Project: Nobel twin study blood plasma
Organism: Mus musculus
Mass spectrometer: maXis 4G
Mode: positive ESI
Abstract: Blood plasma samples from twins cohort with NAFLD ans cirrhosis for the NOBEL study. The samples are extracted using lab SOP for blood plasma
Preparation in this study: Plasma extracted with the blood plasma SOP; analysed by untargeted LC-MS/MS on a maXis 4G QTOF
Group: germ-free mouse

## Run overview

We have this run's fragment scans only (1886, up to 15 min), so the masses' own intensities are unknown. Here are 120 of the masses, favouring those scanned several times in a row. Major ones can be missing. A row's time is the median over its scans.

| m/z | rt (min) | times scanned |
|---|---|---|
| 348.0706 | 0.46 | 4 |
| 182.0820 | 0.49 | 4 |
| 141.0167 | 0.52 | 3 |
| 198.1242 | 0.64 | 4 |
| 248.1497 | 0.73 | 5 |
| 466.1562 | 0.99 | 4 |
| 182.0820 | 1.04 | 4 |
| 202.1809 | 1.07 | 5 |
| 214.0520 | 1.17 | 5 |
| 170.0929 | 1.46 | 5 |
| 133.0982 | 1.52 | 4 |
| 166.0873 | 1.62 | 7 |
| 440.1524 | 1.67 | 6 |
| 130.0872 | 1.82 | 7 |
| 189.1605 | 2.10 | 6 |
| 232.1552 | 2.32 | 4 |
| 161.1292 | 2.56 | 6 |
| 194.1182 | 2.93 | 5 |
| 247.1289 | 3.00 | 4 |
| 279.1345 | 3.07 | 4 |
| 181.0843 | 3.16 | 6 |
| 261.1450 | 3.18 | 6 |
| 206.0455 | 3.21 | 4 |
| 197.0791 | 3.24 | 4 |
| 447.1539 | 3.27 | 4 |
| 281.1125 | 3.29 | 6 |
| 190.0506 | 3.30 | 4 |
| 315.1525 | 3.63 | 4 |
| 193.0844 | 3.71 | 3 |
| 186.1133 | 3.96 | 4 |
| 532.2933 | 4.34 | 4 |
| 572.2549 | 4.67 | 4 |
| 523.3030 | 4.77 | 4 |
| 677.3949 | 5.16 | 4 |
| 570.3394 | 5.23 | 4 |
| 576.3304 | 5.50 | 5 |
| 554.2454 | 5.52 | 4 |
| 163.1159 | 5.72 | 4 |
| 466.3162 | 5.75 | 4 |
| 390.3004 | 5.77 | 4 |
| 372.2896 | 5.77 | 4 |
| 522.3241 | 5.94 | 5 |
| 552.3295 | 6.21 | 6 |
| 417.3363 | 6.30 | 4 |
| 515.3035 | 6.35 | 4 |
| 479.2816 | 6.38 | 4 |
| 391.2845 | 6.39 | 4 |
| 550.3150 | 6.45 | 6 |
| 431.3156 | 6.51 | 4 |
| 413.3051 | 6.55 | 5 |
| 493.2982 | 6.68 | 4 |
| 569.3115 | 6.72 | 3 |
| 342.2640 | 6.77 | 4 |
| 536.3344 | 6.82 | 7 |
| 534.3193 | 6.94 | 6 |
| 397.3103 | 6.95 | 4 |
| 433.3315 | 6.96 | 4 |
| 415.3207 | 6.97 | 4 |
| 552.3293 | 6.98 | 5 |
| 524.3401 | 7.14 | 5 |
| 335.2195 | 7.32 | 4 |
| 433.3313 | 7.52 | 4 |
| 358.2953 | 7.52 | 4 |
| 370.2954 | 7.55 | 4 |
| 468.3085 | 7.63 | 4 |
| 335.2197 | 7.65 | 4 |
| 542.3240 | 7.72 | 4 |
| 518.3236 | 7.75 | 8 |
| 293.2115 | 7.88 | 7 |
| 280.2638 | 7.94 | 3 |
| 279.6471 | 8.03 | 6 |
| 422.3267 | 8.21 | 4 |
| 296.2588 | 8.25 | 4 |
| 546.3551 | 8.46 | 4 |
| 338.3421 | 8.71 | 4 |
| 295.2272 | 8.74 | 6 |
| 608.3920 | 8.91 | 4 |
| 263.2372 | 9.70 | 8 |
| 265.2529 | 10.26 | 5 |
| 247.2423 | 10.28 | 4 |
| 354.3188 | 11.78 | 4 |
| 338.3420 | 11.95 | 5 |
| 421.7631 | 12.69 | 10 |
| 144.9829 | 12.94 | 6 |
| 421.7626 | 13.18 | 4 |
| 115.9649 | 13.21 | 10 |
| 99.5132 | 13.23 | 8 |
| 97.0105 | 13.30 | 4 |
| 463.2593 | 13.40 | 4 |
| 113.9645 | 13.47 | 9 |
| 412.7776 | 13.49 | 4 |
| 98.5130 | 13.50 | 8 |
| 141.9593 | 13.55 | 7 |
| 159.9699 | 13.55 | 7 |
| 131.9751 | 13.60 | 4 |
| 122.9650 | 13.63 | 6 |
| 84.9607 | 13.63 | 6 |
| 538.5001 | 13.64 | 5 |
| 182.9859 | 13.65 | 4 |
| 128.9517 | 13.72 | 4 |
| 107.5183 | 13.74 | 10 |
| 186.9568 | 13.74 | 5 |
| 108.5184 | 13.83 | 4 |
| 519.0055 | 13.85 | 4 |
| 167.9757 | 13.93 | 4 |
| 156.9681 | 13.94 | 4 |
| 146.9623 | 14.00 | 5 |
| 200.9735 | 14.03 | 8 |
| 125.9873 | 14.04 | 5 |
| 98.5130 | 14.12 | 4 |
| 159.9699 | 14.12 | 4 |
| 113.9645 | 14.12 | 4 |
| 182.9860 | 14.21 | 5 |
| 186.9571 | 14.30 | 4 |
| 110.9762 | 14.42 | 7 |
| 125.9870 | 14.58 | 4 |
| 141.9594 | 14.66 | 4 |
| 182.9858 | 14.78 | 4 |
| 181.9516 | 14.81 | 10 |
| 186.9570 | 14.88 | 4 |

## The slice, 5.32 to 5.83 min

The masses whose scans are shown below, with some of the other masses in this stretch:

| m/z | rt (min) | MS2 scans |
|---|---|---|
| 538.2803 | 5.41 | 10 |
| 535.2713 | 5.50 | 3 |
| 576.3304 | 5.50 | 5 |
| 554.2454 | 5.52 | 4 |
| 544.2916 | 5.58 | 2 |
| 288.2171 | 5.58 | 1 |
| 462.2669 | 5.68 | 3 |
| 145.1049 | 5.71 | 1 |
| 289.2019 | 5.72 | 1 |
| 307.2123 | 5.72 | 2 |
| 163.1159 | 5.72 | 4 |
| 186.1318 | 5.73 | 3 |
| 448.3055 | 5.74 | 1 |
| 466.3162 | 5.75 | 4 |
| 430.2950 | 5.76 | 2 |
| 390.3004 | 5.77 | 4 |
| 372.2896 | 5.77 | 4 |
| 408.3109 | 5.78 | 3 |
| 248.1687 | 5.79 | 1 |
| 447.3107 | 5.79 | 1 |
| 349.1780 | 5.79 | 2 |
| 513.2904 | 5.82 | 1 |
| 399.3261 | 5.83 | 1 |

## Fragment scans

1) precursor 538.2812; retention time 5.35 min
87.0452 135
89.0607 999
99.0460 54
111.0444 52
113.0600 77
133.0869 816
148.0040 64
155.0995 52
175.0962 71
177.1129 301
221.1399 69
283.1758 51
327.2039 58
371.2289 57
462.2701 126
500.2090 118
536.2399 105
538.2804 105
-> Tentatively Taurocholic acid, CC(CCC(=O)NCCS(=O)(=O)O)C1CCC2C3C(O)CC4CC(O)CCC4(C)C3CC(O)C12C or a related isomer (C26H45NO7S, [M+Na]+).
Assigned peaks: 87.0452 = C4H7O2+ | 111.0444 = C6H7O2+ | 113.0600 = C6H9O2+ | 371.2289 = C20H35O4S+ | 538.2804 = precursor

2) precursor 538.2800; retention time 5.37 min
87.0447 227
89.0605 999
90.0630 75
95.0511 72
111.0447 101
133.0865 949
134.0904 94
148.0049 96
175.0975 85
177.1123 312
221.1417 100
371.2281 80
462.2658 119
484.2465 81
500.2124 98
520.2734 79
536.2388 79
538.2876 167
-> Tentatively Taurocholic acid, CC(CCC(=O)NCCS(=O)(=O)O)C1CCC2C3C(O)CC4CC(O)CCC4(C)C3CC(O)C12C or a related isomer (C26H45NO7S, [M+Na]+).
Assigned peaks: 87.0447 = C4H7O2+ | 111.0447 = C6H7O2+ | 148.0049 = C2H7NNaO3S+ | 175.0975 = C8H15O4+ | 371.2281 = C20H35O4S+ | 462.2658 = C24H41NNaO4S+ (loss of C2H4O3) | 520.2734 = C26H43NNaO6S+ (loss of H2O) | 538.2876 = precursor

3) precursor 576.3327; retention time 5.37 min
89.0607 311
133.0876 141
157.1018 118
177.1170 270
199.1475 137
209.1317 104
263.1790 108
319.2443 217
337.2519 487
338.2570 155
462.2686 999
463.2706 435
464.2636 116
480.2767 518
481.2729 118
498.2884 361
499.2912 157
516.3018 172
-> Ion formula probably C28H51NO9P+. This scan alone may not settle the call.

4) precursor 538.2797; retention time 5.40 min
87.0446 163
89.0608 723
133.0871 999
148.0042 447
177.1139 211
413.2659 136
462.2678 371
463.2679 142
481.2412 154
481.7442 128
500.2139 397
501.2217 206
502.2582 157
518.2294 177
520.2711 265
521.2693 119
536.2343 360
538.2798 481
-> Tentatively Taurocholic acid, CC(CCC(=O)NCCS(=O)(=O)O)C1CCC2C3C(O)CC4CC(O)CCC4(C)C3CC(O)C12C or a related isomer (C26H45NO7S, [M+Na]+).
Assigned peaks: 87.0446 = C4H7O2+ | 463.2679 = C24H40NaO7+ (loss of C2H5NS) | 520.2711 = C26H43NNaO6S+ (loss of H2O) | 538.2798 = precursor

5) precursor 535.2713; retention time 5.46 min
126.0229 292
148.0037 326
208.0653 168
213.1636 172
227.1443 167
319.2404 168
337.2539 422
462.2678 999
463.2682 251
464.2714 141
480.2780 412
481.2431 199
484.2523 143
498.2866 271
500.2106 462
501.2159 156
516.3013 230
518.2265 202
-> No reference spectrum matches. No confident formula. Losses from the precursor: 3 H2O to 481.2431.

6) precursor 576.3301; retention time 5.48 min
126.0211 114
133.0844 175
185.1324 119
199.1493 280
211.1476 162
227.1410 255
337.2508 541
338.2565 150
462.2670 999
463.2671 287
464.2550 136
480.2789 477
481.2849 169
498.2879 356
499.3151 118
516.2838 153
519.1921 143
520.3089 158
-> Composition C28H51NO9P+; not identified further. This scan alone may not settle the call.

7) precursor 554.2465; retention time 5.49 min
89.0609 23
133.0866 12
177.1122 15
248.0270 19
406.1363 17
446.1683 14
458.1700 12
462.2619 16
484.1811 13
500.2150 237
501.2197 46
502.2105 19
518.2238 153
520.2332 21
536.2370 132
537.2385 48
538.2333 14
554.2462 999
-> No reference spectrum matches. Ranked ion formulas (unconfirmed): C27H35F3N3O6+ 0.11. Losses from the precursor: H2O to 536.2370. Low-mass fragments fit 89.0609 C4H9O2+.

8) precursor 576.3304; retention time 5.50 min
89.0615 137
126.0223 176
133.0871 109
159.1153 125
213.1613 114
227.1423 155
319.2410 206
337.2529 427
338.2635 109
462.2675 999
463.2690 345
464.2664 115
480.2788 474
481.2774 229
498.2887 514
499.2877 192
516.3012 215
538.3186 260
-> Ion formula probably C28H51NO9P+. This scan alone may not settle the call.

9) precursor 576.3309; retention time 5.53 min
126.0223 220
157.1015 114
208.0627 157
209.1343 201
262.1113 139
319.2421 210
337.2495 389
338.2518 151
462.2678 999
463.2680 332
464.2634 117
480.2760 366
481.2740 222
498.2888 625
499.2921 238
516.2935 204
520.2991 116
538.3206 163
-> Composition C28H51NO9P+; not identified further. This scan alone may not settle the call.

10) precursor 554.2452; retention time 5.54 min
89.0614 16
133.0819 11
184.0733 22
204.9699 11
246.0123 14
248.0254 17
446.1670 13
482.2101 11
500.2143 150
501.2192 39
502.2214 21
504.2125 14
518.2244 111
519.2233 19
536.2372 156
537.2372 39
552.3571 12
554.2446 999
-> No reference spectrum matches. No confident formula. Losses from the precursor: H2O to 536.2372, 3 H2O to 500.2143.

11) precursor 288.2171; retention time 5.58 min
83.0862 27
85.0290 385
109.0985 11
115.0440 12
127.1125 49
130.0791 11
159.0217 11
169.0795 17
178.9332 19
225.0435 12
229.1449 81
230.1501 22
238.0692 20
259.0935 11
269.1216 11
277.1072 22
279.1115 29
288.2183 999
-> Composition C15H30NO4+; not identified further. Likely class: Fatty Acyls.
Assigned peaks: 83.0862 = C6H11+ | 85.0290 = C4H5O2+ | 127.1125 = C8H15O+ | 229.1449 = C12H21O4+ (loss of C3H9N) | 288.2183 = precursor

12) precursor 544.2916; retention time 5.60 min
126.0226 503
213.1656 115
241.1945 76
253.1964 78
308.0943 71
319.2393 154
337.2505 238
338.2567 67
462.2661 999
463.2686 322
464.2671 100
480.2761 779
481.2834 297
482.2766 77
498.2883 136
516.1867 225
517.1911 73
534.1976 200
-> Ion formula probably C27H46NO8S+.
Structure candidates for C27H45NO8S [M+H]+, most likely first: CC(CCC(=O)NCCS(=O)(=O)O)C1CCC2C3C(O)CC4CC(OC=O)CCC4(C)C3CC(O)C12C (in silico) 0.07 | CC(CCC(=O)NCCS(=O)(=O)O)C1CCC2C3C(OC=O)CC4CC(O)CCC4(C)C3CC(O)C12C (in silico) 0.04 | other 0.89
Assigned peaks: 126.0226 = C2H8NO3S+ | 213.1656 = C16H21+ | 253.1964 = C19H25+ | 464.2671 = C25H38NO7+ | 482.2766 = C25H40NO8+ (loss of C2H6S)

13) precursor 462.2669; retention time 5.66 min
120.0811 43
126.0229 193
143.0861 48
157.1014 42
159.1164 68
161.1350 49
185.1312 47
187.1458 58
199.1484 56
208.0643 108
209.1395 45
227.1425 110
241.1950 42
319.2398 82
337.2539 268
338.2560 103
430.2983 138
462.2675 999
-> Ion formula probably C26H40NO4S+.
Assigned peaks: 120.0811 = C8H10N+ | 126.0229 = C2H8NO3S+ | 143.0861 = C11H11+ | 157.1014 = C12H13+ | 199.1484 = C15H19+ | 208.0643 = C7H14NO4S+ | 337.2539 = C24H33O+ | 430.2983 = C26H40NO4+ (loss of S) | 462.2675 = precursor

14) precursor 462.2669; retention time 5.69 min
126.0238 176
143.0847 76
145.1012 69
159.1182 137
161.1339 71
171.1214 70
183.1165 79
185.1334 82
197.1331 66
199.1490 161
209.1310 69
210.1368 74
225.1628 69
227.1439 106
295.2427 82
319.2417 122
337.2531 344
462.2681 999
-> Ion formula probably C26H40NO4S+.
Assigned peaks: 145.1012 = C11H13+ | 159.1182 = C12H15+ | 161.1339 = C12H17+ | 171.1214 = C10H19S+ | 185.1334 = C14H17+ | 197.1331 = C15H17+ | 199.1490 = C15H19+ | 227.1439 = C16H19O+ | 295.2427 = C22H31+ | 337.2531 = C24H33O+ | 462.2681 = precursor

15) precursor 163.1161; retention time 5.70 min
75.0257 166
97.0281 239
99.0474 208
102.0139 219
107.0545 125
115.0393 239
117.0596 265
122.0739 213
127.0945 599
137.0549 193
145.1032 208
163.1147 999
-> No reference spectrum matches. No confident formula. Losses from the precursor: 2 H2O to 127.0945, C4H8 to 107.0545.

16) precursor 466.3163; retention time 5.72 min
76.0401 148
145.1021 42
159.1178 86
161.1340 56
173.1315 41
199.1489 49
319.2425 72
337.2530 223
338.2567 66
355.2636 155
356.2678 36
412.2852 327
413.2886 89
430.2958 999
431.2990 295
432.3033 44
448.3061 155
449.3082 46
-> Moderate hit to glycohyocholic acid, CC(CCC(=O)NCC(=O)O)C1CCC2C3C(O)C(O)C4CC(O)CCC4(C)C3CCC12C; C26H43NO6 as [M+H]+. The formula is firmer than the structure.
Assigned peaks: 76.0401 = C2H6NO2+ | 319.2425 = C24H31+ | 337.2530 = C24H33O+ | 355.2636 = C24H35O2+ | 412.2852 = C26H38NO3+ (loss of 3 H2O) | 430.2958 = C26H40NO4+ (loss of 2 H2O) | 448.3061 = C26H42NO5+ (loss of H2O)

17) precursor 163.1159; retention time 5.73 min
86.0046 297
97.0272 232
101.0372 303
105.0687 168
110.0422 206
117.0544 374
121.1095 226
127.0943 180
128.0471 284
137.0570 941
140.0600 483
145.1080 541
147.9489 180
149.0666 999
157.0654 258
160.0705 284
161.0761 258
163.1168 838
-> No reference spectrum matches. No confident formula. Losses from the precursor: 2 H2O to 127.0943.

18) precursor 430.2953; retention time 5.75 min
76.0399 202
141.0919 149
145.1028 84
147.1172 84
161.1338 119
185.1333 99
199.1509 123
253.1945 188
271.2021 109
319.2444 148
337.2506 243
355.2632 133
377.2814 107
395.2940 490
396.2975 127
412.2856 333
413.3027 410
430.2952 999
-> Elutes with scan 16, and together they fit one molecule, C26H43NO6, as [M+H]+ there and [M+H-2H2O]+ here. The ion is then C26H40NO4+.

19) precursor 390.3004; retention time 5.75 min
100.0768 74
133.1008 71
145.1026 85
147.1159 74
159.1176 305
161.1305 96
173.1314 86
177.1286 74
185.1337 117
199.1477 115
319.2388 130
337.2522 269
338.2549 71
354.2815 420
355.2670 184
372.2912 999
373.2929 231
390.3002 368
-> Likely formula C24H39NO3 ([M+H]+, ion C24H40NO3+). Likely class: Steroids and steroid derivatives.
Structure candidates for C24H39NO3 [M+H]+, most likely first: CC(CCC(N)=O)C1CCC2C3C(=O)CC4CC(O)CCC4(C)C3CCC12C 0.13 | CC(CCC(N)=O)C1CCC2C3CC(=O)C4CC(O)CCC4(C)C3CCC12C (in silico) 0.11 | other 0.76
Assigned peaks: 100.0768 = C5H10NO+ | 145.1026 = C11H13+ | 159.1176 = C12H15+ | 177.1286 = C12H17O+ | 185.1337 = C14H17+ | 354.2815 = C24H36NO+ (loss of 2 H2O) | 355.2670 = C24H35O2+ (loss of H2O + NH3) | 372.2912 = C24H38NO2+ (loss of H2O) | 390.3002 = precursor

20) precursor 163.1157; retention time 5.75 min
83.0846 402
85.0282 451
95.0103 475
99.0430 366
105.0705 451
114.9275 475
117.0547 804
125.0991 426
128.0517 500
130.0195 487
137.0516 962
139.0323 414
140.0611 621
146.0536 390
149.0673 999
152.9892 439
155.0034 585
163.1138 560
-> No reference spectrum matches. No confident formula.

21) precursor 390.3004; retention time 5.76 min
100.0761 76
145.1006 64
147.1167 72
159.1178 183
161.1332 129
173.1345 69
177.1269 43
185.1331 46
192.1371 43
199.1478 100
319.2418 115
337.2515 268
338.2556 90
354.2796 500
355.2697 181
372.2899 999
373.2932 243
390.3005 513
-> Likely formula C24H39NO3 ([M+H]+, ion C24H40NO3+). Likely class: Steroids and steroid derivatives.
Structure candidates for C24H39NO3 [M+H]+, most likely first: CC(CCC(N)=O)C1CCC2C3C(=O)CC4CC(O)CCC4(C)C3CCC12C 0.13 | CC(CCC(N)=O)C1CCC2C3CC(=O)C4CC(O)CCC4(C)C3CCC12C (in silico) 0.11 | other 0.76
Assigned peaks: 100.0761 = C5H10NO+ | 147.1167 = C11H15+ | 159.1178 = C12H15+ | 161.1332 = C12H17+ | 173.1345 = C13H17+ | 185.1331 = C14H17+ | 354.2796 = C24H36NO+ (loss of 2 H2O) | 372.2899 = C24H38NO2+ (loss of H2O) | 390.3005 = precursor

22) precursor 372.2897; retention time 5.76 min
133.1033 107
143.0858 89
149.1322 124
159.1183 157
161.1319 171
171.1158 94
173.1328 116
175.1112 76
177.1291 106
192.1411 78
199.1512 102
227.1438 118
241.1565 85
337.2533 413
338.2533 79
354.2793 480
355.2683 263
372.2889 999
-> Elutes with scan 19, and the two masses fit one molecule, C24H39NO3, as [M+H]+ there and [M+H-H2O]+ here. From this scan alone: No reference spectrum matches. No confident formula. Losses from the precursor: H2O + NH3 to 337.2533. Low-mass fragments fit 173.1328 C13H17+, 159.1183 C12H15+, 143.0858 C11H11+.

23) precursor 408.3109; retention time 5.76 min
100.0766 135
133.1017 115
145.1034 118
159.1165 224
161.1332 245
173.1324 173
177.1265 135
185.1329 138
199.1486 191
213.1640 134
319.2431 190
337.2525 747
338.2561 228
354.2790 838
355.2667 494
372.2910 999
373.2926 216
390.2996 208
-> Likely formula C24H41NO4 ([M+H]+, ion C24H42NO4+).
Structure candidates for C24H41NO4 [M+H]+, most likely first: CC(CCC(N)=O)C1CCC2C3C(O)CC4CC(O)CCC4(C)C3CC(O)C12C 0.13 | CC(CCC(N)=O)C1CCC2C3C(O)C(O)C4CC(O)CCC4(C)C3CCC12C (in silico) 0.11 | other 0.76
Assigned peaks: 100.0766 = C5H10NO+ | 133.1017 = C10H13+ | 161.1332 = C12H17+ | 185.1329 = C14H17+ | 199.1486 = C15H19+ | 213.1640 = C16H21+ | 319.2431 = C24H31+ | 355.2667 = C24H35O2+ (loss of 2 H2O + NH3) | 372.2910 = C24H38NO2+ (loss of 2 H2O)

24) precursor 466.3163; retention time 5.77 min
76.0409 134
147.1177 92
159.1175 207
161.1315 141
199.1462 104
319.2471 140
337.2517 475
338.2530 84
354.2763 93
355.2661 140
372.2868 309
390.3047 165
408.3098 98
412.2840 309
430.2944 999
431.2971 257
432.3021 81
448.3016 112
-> Composition C26H44NO6+; not identified further. Another ion of the same compound would help confirm this.

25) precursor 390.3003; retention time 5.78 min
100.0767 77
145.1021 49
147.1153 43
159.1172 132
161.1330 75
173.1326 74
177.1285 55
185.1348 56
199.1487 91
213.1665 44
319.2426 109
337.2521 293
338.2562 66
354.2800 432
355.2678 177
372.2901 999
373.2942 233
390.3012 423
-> Elutes with scan 23, and together they fit one molecule, C24H41NO4, as [M+H]+ there and [M+H-H2O]+ here. That would make the ion C24H40NO3+.
Structure candidates for C24H39NO3 [M+H]+, most likely first: CC(CCC(N)=O)C1CCC2C3C(=O)CC4CC(O)CCC4(C)C3CCC12C 0.13 | CC(CCC(N)=O)C1CCC2C3CC(=O)C4CC(O)CCC4(C)C3CCC12C (in silico) 0.11 | other 0.76
Assigned peaks: 100.0767 = C5H10NO+ | 145.1021 = C11H13+ | 159.1172 = C12H15+ | 161.1330 = C12H17+ | 173.1326 = C13H17+ | 177.1285 = C12H17O+ | 199.1487 = C15H19+ | 319.2426 = C24H31+ | 354.2800 = C24H36NO+ (loss of 2 H2O) | 372.2901 = C24H38NO2+ (loss of H2O) | 390.3012 = precursor

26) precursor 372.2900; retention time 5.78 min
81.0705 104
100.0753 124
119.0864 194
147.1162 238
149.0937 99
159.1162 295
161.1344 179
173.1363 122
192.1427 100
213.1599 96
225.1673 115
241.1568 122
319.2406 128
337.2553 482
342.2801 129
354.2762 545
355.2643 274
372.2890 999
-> Comes out with scan 19, and together they fit one molecule, C24H39NO3, as [M+H]+ there and [M+H-H2O]+ here. From this scan alone: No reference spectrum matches. No confident formula. Losses from the precursor: NH3 to 355.2643, CH2O to 342.2801, H2O + NH3 to 337.2553. Low-mass fragments fit 119.0864 C9H11+, 81.0705 C6H9+.

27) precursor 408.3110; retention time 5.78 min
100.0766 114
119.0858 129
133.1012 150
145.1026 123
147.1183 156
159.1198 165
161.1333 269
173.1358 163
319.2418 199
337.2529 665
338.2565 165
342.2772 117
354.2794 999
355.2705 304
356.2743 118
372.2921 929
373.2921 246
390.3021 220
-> Likely formula C24H41NO4 ([M+H]+, ion C24H42NO4+).
Structure candidates for C24H41NO4 [M+H]+, most likely first: CC(CCC(N)=O)C1CCC2C3C(O)CC4CC(O)CCC4(C)C3CC(O)C12C 0.13 | CC(CCC(N)=O)C1CCC2C3C(O)C(O)C4CC(O)CCC4(C)C3CCC12C (in silico) 0.11 | other 0.76
Assigned peaks: 100.0766 = C5H10NO+ | 119.0858 = C9H11+ | 133.1012 = C10H13+ | 145.1026 = C11H13+ | 147.1183 = C11H15+ | 161.1333 = C12H17+ | 337.2529 = C24H33O+ | 354.2794 = C24H36NO+ (loss of 3 H2O) | 372.2921 = C24H38NO2+ (loss of 2 H2O) | 390.3021 = C24H40NO3+ (loss of H2O)

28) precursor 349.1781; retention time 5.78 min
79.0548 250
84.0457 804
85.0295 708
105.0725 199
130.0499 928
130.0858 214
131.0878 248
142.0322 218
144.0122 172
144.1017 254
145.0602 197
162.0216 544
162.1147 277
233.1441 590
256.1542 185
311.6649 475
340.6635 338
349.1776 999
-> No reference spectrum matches. No confident formula. Low-mass fragments fit 130.0499 C5H8NO3+, 85.0295 C4H5O2+, 84.0457 C4H6NO+, 79.0548 C6H7+.

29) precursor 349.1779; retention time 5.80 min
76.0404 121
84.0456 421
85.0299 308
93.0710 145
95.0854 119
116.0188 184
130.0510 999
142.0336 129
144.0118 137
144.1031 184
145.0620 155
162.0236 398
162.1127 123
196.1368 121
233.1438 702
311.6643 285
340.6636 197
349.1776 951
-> Ion formula probably C18H30KO4+. This spectrum alone may not be enough to confirm it. Some main peaks are unassigned, so the spectrum may be mixed.

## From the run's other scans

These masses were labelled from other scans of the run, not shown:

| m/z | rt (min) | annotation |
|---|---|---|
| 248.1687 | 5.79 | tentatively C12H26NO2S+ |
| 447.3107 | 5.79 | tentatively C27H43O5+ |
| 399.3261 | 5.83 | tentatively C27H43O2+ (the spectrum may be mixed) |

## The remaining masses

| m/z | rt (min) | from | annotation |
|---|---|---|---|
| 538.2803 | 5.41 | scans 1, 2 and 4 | tentatively Taurocholic acid or an isomer, C26H45NO7S [M+Na]+ |
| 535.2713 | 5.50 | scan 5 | unknown |
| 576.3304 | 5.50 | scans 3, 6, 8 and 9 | tentatively C28H51NO9P+ |
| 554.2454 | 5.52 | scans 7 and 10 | unknown |
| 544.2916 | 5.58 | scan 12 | tentatively C27H46NO8S+ |
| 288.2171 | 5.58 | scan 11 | C15H30NO4+ |
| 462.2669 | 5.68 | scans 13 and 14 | tentatively C26H40NO4S+ |
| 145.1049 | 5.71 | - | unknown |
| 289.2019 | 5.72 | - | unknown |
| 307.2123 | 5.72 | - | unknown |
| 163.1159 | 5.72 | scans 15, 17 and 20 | unknown |
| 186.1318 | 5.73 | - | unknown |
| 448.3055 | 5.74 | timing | probably [M+H-H2O]+ of the molecule that gives 466.3162 (tentatively glycohyocholic acid or an isomer) |
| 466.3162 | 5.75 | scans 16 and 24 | tentatively glycohyocholic acid or an isomer, C26H43NO6 [M+H]+ |
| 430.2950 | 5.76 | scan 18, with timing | probably [M+H-2H2O]+ of the molecule that gives 466.3162 (tentatively glycohyocholic acid or an isomer) |
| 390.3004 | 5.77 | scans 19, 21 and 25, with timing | probably [M+H-H2O]+ of the molecule that gives 408.3109 (C24H41NO4) |
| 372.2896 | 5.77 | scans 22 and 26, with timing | probably [M+H-2H2O]+ of the molecule that gives 408.3109 (C24H41NO4) |
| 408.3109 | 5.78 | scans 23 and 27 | probably C24H41NO4 [M+H]+ |
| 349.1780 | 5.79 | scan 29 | tentatively C18H30KO4+ (the spectrum may be mixed) |
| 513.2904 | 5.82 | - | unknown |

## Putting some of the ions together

- At 5.75 min, 3 masses probably come from one molecule, tentatively glycohyocholic acid or an isomer (C26H43NO6): 466.3162 [M+H]+, 448.3055 [M+H-H2O]+ and 430.2950 [M+H-2H2O]+.
- At 5.78 min, 3 masses probably come from one molecule, C24H41NO4: 408.3109 [M+H]+, 390.3004 [M+H-H2O]+ and 372.2896 [M+H-2H2O]+.